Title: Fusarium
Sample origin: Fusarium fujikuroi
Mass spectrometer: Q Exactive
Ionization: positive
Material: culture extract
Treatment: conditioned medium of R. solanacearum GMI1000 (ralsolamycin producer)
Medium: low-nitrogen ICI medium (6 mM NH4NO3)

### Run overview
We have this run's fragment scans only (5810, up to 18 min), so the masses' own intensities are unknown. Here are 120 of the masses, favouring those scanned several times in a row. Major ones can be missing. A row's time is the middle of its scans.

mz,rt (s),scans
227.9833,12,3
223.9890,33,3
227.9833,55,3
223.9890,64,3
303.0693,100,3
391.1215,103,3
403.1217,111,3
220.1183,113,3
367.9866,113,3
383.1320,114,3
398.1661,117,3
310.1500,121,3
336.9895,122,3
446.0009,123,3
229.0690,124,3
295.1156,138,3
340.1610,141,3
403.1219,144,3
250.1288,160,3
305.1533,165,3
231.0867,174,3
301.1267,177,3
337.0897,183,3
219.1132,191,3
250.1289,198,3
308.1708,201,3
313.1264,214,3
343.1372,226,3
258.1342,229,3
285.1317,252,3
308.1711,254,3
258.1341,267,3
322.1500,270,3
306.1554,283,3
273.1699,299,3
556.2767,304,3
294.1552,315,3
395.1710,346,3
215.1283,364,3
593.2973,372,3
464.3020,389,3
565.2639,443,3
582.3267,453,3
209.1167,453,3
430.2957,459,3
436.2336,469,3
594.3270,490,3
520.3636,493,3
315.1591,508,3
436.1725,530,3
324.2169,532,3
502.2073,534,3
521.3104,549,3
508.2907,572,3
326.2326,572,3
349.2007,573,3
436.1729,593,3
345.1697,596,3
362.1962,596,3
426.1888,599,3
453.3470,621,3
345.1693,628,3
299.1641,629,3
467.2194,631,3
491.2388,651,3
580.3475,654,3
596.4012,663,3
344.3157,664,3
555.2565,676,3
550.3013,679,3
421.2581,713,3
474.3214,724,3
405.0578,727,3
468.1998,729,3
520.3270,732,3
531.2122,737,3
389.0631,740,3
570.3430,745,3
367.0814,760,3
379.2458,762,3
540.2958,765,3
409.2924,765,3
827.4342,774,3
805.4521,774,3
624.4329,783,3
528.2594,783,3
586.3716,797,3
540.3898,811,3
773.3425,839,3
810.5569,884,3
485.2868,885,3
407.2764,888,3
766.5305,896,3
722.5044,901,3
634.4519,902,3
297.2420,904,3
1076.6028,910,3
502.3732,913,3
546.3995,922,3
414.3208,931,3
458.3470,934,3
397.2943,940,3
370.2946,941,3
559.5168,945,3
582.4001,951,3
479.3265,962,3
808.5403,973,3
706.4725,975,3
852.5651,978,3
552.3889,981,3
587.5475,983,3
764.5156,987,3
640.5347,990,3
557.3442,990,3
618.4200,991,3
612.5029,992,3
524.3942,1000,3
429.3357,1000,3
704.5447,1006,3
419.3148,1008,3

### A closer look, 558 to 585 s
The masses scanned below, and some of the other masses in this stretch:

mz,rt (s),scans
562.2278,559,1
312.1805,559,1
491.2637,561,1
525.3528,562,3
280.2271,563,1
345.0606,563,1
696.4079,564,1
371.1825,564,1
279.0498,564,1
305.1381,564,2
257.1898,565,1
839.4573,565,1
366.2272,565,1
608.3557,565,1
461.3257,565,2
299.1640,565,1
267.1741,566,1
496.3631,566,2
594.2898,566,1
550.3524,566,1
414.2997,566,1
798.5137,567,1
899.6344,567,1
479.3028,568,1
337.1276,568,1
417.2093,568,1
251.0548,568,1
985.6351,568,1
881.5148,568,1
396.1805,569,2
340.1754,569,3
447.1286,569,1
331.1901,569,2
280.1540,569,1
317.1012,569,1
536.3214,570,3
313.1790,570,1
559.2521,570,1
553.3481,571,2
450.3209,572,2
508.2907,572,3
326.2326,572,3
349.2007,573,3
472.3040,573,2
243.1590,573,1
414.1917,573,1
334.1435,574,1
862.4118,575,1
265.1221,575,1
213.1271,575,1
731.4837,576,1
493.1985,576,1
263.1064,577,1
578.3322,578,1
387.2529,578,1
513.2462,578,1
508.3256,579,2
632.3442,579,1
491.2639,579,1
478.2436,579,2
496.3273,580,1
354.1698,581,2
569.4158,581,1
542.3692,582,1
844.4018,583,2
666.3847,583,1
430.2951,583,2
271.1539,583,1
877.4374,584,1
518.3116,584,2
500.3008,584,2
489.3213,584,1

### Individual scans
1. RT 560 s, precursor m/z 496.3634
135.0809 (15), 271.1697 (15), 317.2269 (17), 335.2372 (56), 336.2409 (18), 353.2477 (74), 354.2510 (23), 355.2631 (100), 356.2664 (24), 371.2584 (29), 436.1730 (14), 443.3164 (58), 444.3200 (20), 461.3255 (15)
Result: The ion is C28H50NO6+. Some main peaks are unassigned, so the spectrum may be mixed.

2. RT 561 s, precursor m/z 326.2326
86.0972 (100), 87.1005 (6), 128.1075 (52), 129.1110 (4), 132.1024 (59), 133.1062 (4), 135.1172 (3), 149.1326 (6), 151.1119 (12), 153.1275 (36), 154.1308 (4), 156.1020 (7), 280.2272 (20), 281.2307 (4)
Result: Likely N-<9,10-dihydrojasmonoyl>-(S)-isoleucine, CCCCCC1C(=O)CCC1CC(=O)NC(C(=O)O)C(C)CC or a close isomer (C18H31NO4, [M+H]+). Likely class: Carboxylic acids and derivatives.
Fragment ions:
  86.0972: C5H12N+
  128.1075: C7H14NO+ (loss of C11H18O3)
  132.1024: C6H14NO2+ (loss of C12H18O2)
  149.1326: C11H17+ (loss of C7H15NO4)
  151.1119: C10H15O+ (loss of C8H17NO3)
  153.1275: C10H17O+ (loss of C8H15NO3)
  156.1020: C8H14NO2+ (loss of C10H18O2)
  280.2272: C17H30NO2+ (loss of CH2O2)

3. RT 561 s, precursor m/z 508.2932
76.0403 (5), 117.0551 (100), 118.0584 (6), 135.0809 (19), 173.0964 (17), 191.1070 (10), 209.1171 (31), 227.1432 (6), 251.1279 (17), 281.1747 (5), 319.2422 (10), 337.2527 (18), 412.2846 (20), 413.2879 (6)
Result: Ion formula probably C27H42NO8+. Likely class: Benzene and substituted derivatives.
Fragment ions:
  117.0551: C5H9O3+
  173.0964: C12H13O+
  191.1070: C12H15O2+
  209.1171: C12H17O3+
  227.1432: C16H19O+
  251.1279: C14H19O4+
  281.1747: C16H25O4+
  319.2422: C24H31+
  337.2527: C24H33O+ (loss of C3H9NO7)
  412.2846: C26H38NO3+ (loss of CH4O5)

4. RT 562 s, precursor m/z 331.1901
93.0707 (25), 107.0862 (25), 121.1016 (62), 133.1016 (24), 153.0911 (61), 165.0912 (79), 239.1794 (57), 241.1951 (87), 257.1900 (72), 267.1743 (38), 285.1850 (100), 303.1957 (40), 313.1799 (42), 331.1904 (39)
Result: The ion is C20H27O4+.
Fragment ions:
  93.0707: C7H9+
  107.0862: C8H11+
  121.1016: C9H13+
  133.1016: C10H13+ (loss of C10H14O4)
  153.0911: C9H13O2+ (loss of C11H14O2)
  165.0912: C10H13O2+ (loss of C10H14O2)
  239.1794: C18H23+ (loss of C2H4O4)
  241.1951: C18H25+ (loss of C2H2O4)
  257.1900: C18H25O+ (loss of C2H2O3)
  267.1743: C19H23O+ (loss of CH2O2 + H2O)
  285.1850: C19H25O2+ (loss of CH2O2)
  303.1957: C19H27O3+ (loss of CO)
  313.1799: C20H25O3+ (loss of H2O)
  331.1904: precursor

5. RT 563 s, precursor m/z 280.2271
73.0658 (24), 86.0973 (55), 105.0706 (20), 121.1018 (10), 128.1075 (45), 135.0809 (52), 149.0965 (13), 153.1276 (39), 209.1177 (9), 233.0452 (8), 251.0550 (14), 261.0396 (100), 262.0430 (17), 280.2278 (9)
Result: The ion is C17H30NO2+.
Fragment ions:
  73.0658: C4H9O+
  86.0973: C5H12N+ (loss of C12H18O2)
  105.0706: C8H9+ (loss of C9H21NO2)
  121.1018: C9H13+ (loss of C8H17NO2)
  128.1075: C7H14NO+ (loss of C10H16O)
  149.0965: C10H13O+ (loss of C7H17NO)
  153.1276: C10H17O+ (loss of C7H13NO)
  280.2278: precursor

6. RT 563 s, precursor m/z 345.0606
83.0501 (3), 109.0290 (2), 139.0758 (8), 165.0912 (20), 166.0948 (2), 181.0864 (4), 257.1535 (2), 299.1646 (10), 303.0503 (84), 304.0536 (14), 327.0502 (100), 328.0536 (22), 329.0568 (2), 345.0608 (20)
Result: The ion is C17H13O8+.
Fragment ions:
  303.0503: C15H11O7+ (loss of C2H2O)
  327.0502: C17H11O7+ (loss of H2O)
  345.0608: precursor

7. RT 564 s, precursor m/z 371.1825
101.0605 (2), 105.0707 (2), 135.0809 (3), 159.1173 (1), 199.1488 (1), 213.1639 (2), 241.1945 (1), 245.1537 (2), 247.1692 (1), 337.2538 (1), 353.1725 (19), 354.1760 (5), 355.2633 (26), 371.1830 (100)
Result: Ion C20H28NaO5+, likely [M+Na]+ of C20H28O5; structure open.

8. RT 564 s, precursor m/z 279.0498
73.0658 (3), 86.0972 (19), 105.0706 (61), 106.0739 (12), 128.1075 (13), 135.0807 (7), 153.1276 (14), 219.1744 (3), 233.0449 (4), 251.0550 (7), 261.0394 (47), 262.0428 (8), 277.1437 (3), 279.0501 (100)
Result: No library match. No confident formula. Losses from the precursor: H2O to 261.0394, CO to 251.0550. Low-mass fragments fit 105.0706 C8H9+.

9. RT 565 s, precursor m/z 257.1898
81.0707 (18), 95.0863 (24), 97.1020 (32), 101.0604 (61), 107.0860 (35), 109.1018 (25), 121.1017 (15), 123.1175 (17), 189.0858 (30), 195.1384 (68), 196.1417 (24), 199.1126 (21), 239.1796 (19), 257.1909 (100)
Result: Ion formula probably C18H25O+.
Fragment ions:
  81.0707: C6H9+ (loss of C12H16O)
  95.0863: C7H11+ (loss of C11H14O)
  97.1020: C7H13+ (loss of C11H12O)
  107.0860: C8H11+ (loss of C10H14O)
  109.1018: C8H13+ (loss of C10H12O)
  121.1017: C9H13+ (loss of C9H12O)
  123.1175: C9H15+ (loss of C9H10O)
  199.1126: C14H15O+ (loss of C4H10)
  239.1796: C18H23+ (loss of H2O)
  257.1909: precursor

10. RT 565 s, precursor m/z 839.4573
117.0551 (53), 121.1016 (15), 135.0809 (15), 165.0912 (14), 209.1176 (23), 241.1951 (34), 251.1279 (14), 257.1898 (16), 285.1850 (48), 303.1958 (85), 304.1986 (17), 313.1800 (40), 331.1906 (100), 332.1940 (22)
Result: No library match. No confident formula. Low-mass fragments fit 121.1016 C9H13+, 117.0551 C5H9O3+.

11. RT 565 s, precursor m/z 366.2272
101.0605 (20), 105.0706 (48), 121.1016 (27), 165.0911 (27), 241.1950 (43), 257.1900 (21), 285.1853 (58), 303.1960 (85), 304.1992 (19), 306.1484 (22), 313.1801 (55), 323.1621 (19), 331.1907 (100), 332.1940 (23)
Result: Comes out with scan 7, and the two masses fit one molecule, C20H28O5, as [M+Na]+ there and [M+NH4]+ here. So this ion is probably C20H32NO5+.
Fragment ions:
  101.0605: C5H9O2+
  105.0706: C8H9+
  121.1016: C9H13+
  165.0911: C10H13O2+
  241.1950: C18H25+ (loss of C2H7NO5)
  257.1900: C18H25O+ (loss of C2H7NO4)
  285.1853: C19H25O2+
  303.1960: C19H27O3+ (loss of CH5NO2)
  306.1484: C17H22O5+•
  313.1801: C20H25O3+ (loss of 2 H2O + NH3)
  331.1907: C20H27O4+ (loss of H2O + NH3)

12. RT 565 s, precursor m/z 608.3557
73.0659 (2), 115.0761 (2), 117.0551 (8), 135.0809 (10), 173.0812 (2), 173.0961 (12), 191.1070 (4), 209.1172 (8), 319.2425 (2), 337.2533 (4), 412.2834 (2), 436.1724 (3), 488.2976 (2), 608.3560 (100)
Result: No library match. Tentative formulas, best first: C29H55NO10P+, score 0.56. If right, neutral C29H54NO10P, [M+H]+. Assuming C29H55NO10P+: peaks explained: 488.2976 C21H47NO9P+, 436.1724 C18H31NO9P+, 412.2834 C19H43NO6P+, 319.2425 C24H31+, 209.1172 C12H17O3+, 191.1070 C12H15O2+, 173.0961 C12H13O+, 173.0812 C8H13O4+, 117.0551 C5H9O3+, 115.0761 C6H11O2+, 73.0659 C4H9O+.

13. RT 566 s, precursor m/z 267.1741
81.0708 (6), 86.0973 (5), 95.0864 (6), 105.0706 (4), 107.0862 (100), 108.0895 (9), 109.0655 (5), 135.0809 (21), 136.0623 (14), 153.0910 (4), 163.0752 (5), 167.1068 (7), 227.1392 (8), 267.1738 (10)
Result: Ion formula probably C19H23O+.
Fragment ions:
  81.0708: C6H9+ (loss of C13H14O)
  95.0864: C7H11+ (loss of C12H12O)
  105.0706: C8H9+ (loss of C11H14O)
  107.0862: C8H11+ (loss of C11H12O)
  109.0655: C7H9O+ (loss of C12H14)
  267.1738: precursor

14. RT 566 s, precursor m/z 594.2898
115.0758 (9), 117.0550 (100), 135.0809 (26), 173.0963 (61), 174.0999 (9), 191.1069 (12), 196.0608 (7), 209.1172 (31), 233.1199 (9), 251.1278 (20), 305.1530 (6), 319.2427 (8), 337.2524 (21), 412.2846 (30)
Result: The ion is C30H44NO11+. Likely class: Benzene and substituted derivatives.
Fragment ions:
  115.0758: C6H11O2+
  117.0550: C5H9O3+
  173.0963: C12H13O+
  191.1069: C12H15O2+
  196.0608: C9H10NO4+
  209.1172: C12H17O3+
  251.1278: C14H19O4+
  305.1530: C21H21O2+
  319.2427: C24H31+
  337.2524: C24H33O+
  412.2846: C26H38NO3+ (loss of C4H6O8)

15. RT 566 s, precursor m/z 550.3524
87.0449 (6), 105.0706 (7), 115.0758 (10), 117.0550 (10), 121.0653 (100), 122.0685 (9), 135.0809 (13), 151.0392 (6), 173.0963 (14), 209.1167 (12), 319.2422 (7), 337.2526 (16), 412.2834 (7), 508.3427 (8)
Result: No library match. No confident formula. Low-mass fragments fit 117.0550 C5H9O3+, 115.0758 C6H11O2+, 105.0706 C8H9+, 87.0449 C4H7O2+.

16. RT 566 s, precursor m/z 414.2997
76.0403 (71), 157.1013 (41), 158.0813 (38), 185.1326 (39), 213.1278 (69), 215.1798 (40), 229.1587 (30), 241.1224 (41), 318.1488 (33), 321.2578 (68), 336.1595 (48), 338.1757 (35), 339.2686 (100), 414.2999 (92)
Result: The ion is C26H40NO3+. Likely class: Steroids and steroid derivatives. May be an in-source fragment.
Fragment ions:
  76.0403: C2H6NO2+
  157.1013: C12H13+
  158.0813: C7H12NO3+
  185.1326: C14H17+
  213.1278: C15H17O+
  215.1798: C16H23+ (loss of C10H17NO3)
  229.1587: C16H21O+ (loss of C10H19NO2)
  241.1224: C16H17O2+ (loss of C10H23NO)
  321.2578: C24H33+ (loss of C2H7NO3)
  339.2686: C24H35O+ (loss of C2H5NO2)
  414.2999: precursor

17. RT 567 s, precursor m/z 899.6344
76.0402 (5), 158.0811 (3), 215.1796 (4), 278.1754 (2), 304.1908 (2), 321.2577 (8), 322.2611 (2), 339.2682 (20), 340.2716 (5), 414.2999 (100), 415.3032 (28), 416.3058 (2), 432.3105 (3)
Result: The ion is C52H87N2O10+. Likely class: Steroids and steroid derivatives.
Fragment ions:
  76.0402: C2H6NO2+
  321.2577: C24H33+
  339.2682: C24H35O+
  414.2999: C26H40NO3+

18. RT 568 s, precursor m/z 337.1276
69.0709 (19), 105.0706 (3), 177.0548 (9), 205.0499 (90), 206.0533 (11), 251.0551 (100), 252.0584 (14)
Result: Ion C17H21O7+, likely [M+H]+ of C17H20O7; structure open.
Fragment ions:
  69.0709: C5H9+
  177.0548: C10H9O3+ (loss of C7H12O4)
  205.0499: C11H9O4+ (loss of C6H12O3)
  251.0551: C12H11O6+ (loss of C5H10O)

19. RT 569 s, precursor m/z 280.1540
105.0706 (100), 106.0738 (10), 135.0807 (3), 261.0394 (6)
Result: Ion formula probably C15H22NO4+.
Fragment ions:
  105.0706: C8H9+ (loss of C7H13NO4)

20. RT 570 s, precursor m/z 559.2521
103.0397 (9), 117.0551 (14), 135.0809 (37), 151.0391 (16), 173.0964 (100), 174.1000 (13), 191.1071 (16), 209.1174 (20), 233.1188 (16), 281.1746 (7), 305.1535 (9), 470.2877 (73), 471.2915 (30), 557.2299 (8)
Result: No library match. No confident formula. Low-mass fragments fit 117.0551 C5H9O3+, 103.0397 C4H7O3+.

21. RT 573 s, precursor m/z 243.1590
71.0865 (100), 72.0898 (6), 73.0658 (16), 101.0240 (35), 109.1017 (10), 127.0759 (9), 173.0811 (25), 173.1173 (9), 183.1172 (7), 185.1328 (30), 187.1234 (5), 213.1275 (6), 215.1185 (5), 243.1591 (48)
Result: Ion formula probably C13H23O4+.
Fragment ions:
  71.0865: C5H11+ (loss of C8H12O4)
  73.0658: C4H9O+ (loss of C9H14O3)
  101.0240: C4H5O3+ (loss of C9H18O)
  109.1017: C8H13+ (loss of C5H10O4)
  127.0759: C7H11O2+ (loss of C6H12O2)
  173.0811: C8H13O4+ (loss of C5H10)
  173.1173: C9H17O3+ (loss of C4H6O)
  243.1591: precursor

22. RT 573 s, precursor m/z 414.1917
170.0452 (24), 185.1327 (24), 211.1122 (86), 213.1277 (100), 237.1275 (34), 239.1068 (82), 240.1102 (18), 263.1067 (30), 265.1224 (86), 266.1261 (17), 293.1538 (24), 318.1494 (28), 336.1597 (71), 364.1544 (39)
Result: Ion C23H28NO6+, likely [M+H]+ of C23H27NO6; structure open.
Fragment ions:
  170.0452: C7H8NO4+
  185.1327: C14H17+
  211.1122: C15H15O+
  213.1277: C15H17O+
  237.1275: C17H17O+ (loss of C6H11NO5)
  239.1068: C16H15O2+ (loss of C7H13NO4)
  263.1067: C18H15O2+ (loss of C5H13NO4)
  265.1224: C18H17O2+ (loss of C5H11NO4)
  293.1538: C20H21O2+ (loss of C3H7NO4)
  318.1494: C21H20NO2+
  336.1597: C21H22NO3+ (loss of C2H6O3)
  364.1544: C22H22NO4+

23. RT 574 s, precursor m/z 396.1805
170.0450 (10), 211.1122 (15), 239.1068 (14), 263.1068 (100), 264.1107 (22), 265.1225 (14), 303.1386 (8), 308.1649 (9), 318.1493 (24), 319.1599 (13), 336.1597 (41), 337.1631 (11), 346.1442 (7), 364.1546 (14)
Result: Ion C23H26NO5+, likely [M+H]+ of C23H25NO5; structure open.
Fragment ions:
  170.0450: C7H8NO4+
  211.1122: C15H15O+ (loss of C8H11NO4)
  239.1068: C16H15O2+ (loss of C7H11NO3)
  263.1068: C18H15O2+ (loss of C5H11NO3)
  265.1225: C18H17O2+ (loss of C5H9NO3)
  303.1386: C21H19O2+ (loss of C2H7NO3)
  308.1649: C20H22NO2+ (loss of C3H4O3)
  318.1493: C21H20NO2+ (loss of C2H6O3)
  336.1597: C21H22NO3+ (loss of C2H4O2)
  346.1442: C22H20NO3+
  364.1546: C22H22NO4+ (loss of CH4O)

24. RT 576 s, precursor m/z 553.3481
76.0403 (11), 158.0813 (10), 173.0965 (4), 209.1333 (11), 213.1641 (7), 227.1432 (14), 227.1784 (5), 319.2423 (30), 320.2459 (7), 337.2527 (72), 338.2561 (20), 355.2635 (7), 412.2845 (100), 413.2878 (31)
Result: Ion formula probably C29H49N2O8+.

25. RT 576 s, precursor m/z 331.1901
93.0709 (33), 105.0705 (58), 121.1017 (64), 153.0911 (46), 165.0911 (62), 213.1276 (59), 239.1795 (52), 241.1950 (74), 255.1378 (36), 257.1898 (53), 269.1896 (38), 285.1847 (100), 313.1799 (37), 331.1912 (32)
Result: The ion is C20H27O4+.
Fragment ions:
  93.0709: C7H9+
  105.0705: C8H9+
  121.1017: C9H13+
  153.0911: C9H13O2+ (loss of C11H14O2)
  165.0911: C10H13O2+ (loss of C10H14O2)
  213.1276: C15H17O+ (loss of C5H10O3)
  239.1795: C18H23+ (loss of C2H4O4)
  241.1950: C18H25+ (loss of C2H2O4)
  255.1378: C17H19O2+ (loss of C3H8O2)
  257.1898: C18H25O+ (loss of C2H2O3)
  269.1896: C19H25O+ (loss of CH2O3)
  285.1847: C19H25O2+ (loss of CH2O2)
  313.1799: C20H25O3+ (loss of H2O)
  331.1912: precursor

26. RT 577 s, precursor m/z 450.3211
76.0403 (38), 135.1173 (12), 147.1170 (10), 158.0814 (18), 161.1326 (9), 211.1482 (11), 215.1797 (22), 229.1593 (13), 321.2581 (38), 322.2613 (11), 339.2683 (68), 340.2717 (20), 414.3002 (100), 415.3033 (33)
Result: Glycoursodeoxycholic acid, CC(CCC(=O)NCC(=O)O)C1CCC2C3C(O)CC4CC(O)CCC4(C)C3CCC12C or a close isomer (C26H43NO5, [M+H]+). Likely class: Steroids and steroid derivatives.
Fragment ions:
  76.0403: C2H6NO2+
  135.1173: C10H15+
  147.1170: C11H15+
  158.0814: C7H12NO3+
  161.1326: C12H17+
  211.1482: C16H19+
  215.1797: C16H23+
  229.1593: C16H21O+
  321.2581: C24H33+
  339.2683: C24H35O+
  414.3002: C26H40NO3+ (loss of 2 H2O)
Structure candidates for C26H43NO5 [M+H]+, most likely first:
  Glycoursodeoxycholic acid, CC(CCC(=O)NCC(=O)O)C1CCC2C3C(O)CC4CC(O)CCC4(C)C3CCC12C: 35%
  glycodeoxycholic acid, CC(CCC(=O)NCC(=O)O)C1CCC2C3CCC4CC(O)CCC4(C)C3CC(O)C12C: 10%
  Glycohyodeoxycholic acid, CC(CCC(=O)NCC(=O)O)C1CCC2C3CC(O)C4CC(O)CCC4(C)C3CCC12C: 5%
  other: 50%

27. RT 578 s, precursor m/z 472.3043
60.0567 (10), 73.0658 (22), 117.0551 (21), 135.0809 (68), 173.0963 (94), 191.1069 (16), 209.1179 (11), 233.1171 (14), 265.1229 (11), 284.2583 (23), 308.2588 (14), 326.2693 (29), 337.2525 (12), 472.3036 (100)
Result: Appears at about the same time as scan 26, and the two masses fit one molecule, C26H43NO5, as [M+H]+ there and [M+Na]+ here. The ion is then C26H43NNaO5+.
Fragment ions:
  73.0658: C4H9O+
  117.0551: C5H9O3+
  173.0963: C12H13O+
  191.1069: C12H15O2+
  209.1179: C12H17O3+
  233.1171: C14H17O3+
  284.2583: C17H34NO2+ (loss of C9H9NaO3)
  308.2588: C19H34NO2+ (loss of C7H9NaO3)
  472.3036: precursor
Structure candidates for C26H43NO5 [M+Na]+, most likely first:
  glycodeoxycholic acid, CC(CCC(=O)NCC(=O)O)C1CCC2C3CCC4CC(O)CCC4(C)C3CC(O)C12C: 11%
  Glycohyodeoxycholic acid, CC(CCC(=O)NCC(=O)O)C1CCC2C3CC(O)C4CC(O)CCC4(C)C3CCC12C: 7%
  CC(CCC(=O)O)C1CCC2C3C(O)CC4CC(OC(=O)CN)CCC4(C)C3CCC12C: 7%
  Glycoursodeoxycholic acid, CC(CCC(=O)NCC(=O)O)C1CCC2C3C(O)CC4CC(O)CCC4(C)C3CCC12C: 3%
  other: 72%

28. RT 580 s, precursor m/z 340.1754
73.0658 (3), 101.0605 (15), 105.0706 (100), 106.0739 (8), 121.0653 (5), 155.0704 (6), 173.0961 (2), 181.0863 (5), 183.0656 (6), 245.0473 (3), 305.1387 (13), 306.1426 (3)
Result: Ion C17H26NO6+, likely [M+NH4]+ of C17H22O6; structure open.
Fragment ions:
  101.0605: C5H9O2+
  105.0706: C8H9+
  155.0704: C8H11O3+ (loss of C9H15NO3)
  181.0863: C10H13O3+ (loss of C7H13NO3)
  183.0656: C9H11O4+ (loss of C8H15NO2)
  305.1387: C17H21O5+ (loss of H2O + NH3)

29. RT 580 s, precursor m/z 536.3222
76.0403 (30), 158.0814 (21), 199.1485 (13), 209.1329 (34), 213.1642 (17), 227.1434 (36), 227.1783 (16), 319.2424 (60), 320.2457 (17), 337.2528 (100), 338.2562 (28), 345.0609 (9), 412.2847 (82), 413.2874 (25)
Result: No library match. No confident formula. Low-mass fragments fit 76.0403 C2H6NO2+.

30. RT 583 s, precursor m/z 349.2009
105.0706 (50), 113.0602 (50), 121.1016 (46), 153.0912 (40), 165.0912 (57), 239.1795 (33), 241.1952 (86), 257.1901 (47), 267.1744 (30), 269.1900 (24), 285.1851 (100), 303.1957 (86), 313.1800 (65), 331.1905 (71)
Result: The ion is C20H29O5+.
Fragment ions:
  105.0706: C8H9+
  113.0602: C6H9O2+
  121.1016: C9H13+
  153.0912: C9H13O2+ (loss of C11H16O3)
  165.0912: C10H13O2+ (loss of C10H16O3)
  239.1795: C18H23+ (loss of C2H6O5)
  241.1952: C18H25+ (loss of C2H4O5)
  257.1901: C18H25O+ (loss of C2H4O4)
  267.1744: C19H23O+
  269.1900: C19H25O+ (loss of CH4O4)
  285.1851: C19H25O2+ (loss of CH2O2 + H2O)
  303.1957: C19H27O3+ (loss of CH2O2)
  313.1800: C20H25O3+ (loss of 2 H2O)
  331.1905: C20H27O4+ (loss of H2O)

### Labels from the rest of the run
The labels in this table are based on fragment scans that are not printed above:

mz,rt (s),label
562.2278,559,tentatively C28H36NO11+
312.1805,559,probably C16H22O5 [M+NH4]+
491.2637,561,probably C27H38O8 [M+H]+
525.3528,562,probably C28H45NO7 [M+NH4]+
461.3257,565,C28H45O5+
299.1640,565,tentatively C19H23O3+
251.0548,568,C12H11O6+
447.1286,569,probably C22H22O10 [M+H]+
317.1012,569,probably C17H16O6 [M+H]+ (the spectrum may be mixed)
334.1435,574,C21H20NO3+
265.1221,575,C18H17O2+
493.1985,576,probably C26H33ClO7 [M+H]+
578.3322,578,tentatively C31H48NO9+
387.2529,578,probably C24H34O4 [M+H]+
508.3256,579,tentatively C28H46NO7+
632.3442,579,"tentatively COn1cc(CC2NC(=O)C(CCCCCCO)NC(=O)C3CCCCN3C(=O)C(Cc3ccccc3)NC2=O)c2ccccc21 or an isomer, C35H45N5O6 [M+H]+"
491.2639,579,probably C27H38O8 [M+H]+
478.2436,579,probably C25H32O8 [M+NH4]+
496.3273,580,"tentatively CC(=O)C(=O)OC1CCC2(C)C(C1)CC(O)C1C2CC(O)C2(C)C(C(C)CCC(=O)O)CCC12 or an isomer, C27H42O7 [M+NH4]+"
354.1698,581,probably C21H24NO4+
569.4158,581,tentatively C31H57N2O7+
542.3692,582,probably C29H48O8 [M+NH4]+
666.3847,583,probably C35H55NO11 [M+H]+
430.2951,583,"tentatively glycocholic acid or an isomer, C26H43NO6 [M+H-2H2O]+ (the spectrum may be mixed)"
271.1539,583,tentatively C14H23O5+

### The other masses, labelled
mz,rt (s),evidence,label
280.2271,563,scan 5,C17H30NO2+
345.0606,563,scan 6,C17H13O8+
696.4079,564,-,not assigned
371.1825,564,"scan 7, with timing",probably [M+Na]+ of the molecule that gives 366.2272 (C20H28O5)
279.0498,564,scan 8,not assigned
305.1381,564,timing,probably [M+H-H2O]+ of the molecule that gives 340.1754 (C17H22O6)
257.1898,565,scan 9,tentatively C18H25O+
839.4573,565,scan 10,not assigned
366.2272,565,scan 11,probably C20H28O5 [M+NH4]+
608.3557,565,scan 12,not assigned
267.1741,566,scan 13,tentatively C19H23O+
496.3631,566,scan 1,probably C28H50NO6+ (the spectrum may be mixed)
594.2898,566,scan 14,C30H44NO11+
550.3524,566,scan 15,not assigned
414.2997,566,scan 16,C26H40NO3+
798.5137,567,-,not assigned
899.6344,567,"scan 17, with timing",probably [2M+H]+ of the molecule that gives 450.3209 (Glycoursodeoxycholic acid or an isomer)
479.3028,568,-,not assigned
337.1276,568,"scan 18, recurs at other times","probably C17H20O7 [M+H]+ (perhaps background, or a peak's tail)"
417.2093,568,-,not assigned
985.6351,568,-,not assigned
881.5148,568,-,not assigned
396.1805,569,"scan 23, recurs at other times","probably C23H25NO5 [M+H]+ (perhaps background, or a peak's tail)"
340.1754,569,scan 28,probably C17H22O6 [M+NH4]+
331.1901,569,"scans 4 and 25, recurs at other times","C20H27O4+ (perhaps background, or a peak's tail)"
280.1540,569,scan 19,tentatively C15H22NO4+
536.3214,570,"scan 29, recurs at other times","not assigned (perhaps background, or a peak's tail)"
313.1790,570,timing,probably [M+H-2H2O]+ of the molecule that gives 366.2272 (C20H28O5)
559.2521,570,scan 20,not assigned
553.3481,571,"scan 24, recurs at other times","tentatively C29H49N2O8+ (perhaps background, or a peak's tail)"
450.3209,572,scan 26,"Glycoursodeoxycholic acid or an isomer, C26H43NO5 [M+H]+"
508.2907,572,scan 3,tentatively C27H42NO8+
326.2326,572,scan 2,"likely N-<9,10-dihydrojasmonoyl>-(S)-isoleucine or an isomer, C18H31NO4 [M+H]+"
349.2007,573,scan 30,C20H29O5+
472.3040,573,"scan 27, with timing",probably [M+Na]+ of the molecule that gives 450.3209 (Glycoursodeoxycholic acid or an isomer)
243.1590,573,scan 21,tentatively C13H23O4+
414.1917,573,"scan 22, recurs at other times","probably C23H27NO6 [M+H]+ (perhaps background, or a peak's tail)"
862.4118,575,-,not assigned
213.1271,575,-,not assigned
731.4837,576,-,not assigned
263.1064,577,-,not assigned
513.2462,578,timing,probably [M+Na]+ of the molecule that gives 491.2639 (C27H38O8)
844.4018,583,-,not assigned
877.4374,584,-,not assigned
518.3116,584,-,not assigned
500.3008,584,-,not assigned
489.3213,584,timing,probably [M+H-2H2O]+ of the molecule that gives 542.3692 (C29H48O8)

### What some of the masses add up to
- At 565 s, 3 masses probably come from one molecule, C20H28O5: 366.2272 [M+NH4]+, 371.1825 [M+Na]+ and 313.1790 [M+H-2H2O]+.
- At 569 s, 2 masses probably come from one molecule, C17H22O6: 340.1754 [M+NH4]+ and 305.1381 [M+H-H2O]+.
- At 572 s, 3 masses probably come from one molecule, Glycoursodeoxycholic acid or an isomer (C26H43NO5): 450.3209 [M+H]+, 472.3040 [M+Na]+ and 899.6344 [2M+H]+.
- At 579 s, 2 masses probably come from one molecule, C27H38O8: 491.2639 [M+H]+ and 513.2462 [M+Na]+.
- At 582 s, 2 masses probably come from one molecule, C29H48O8: 542.3692 [M+NH4]+ and 489.3213 [M+H-2H2O]+.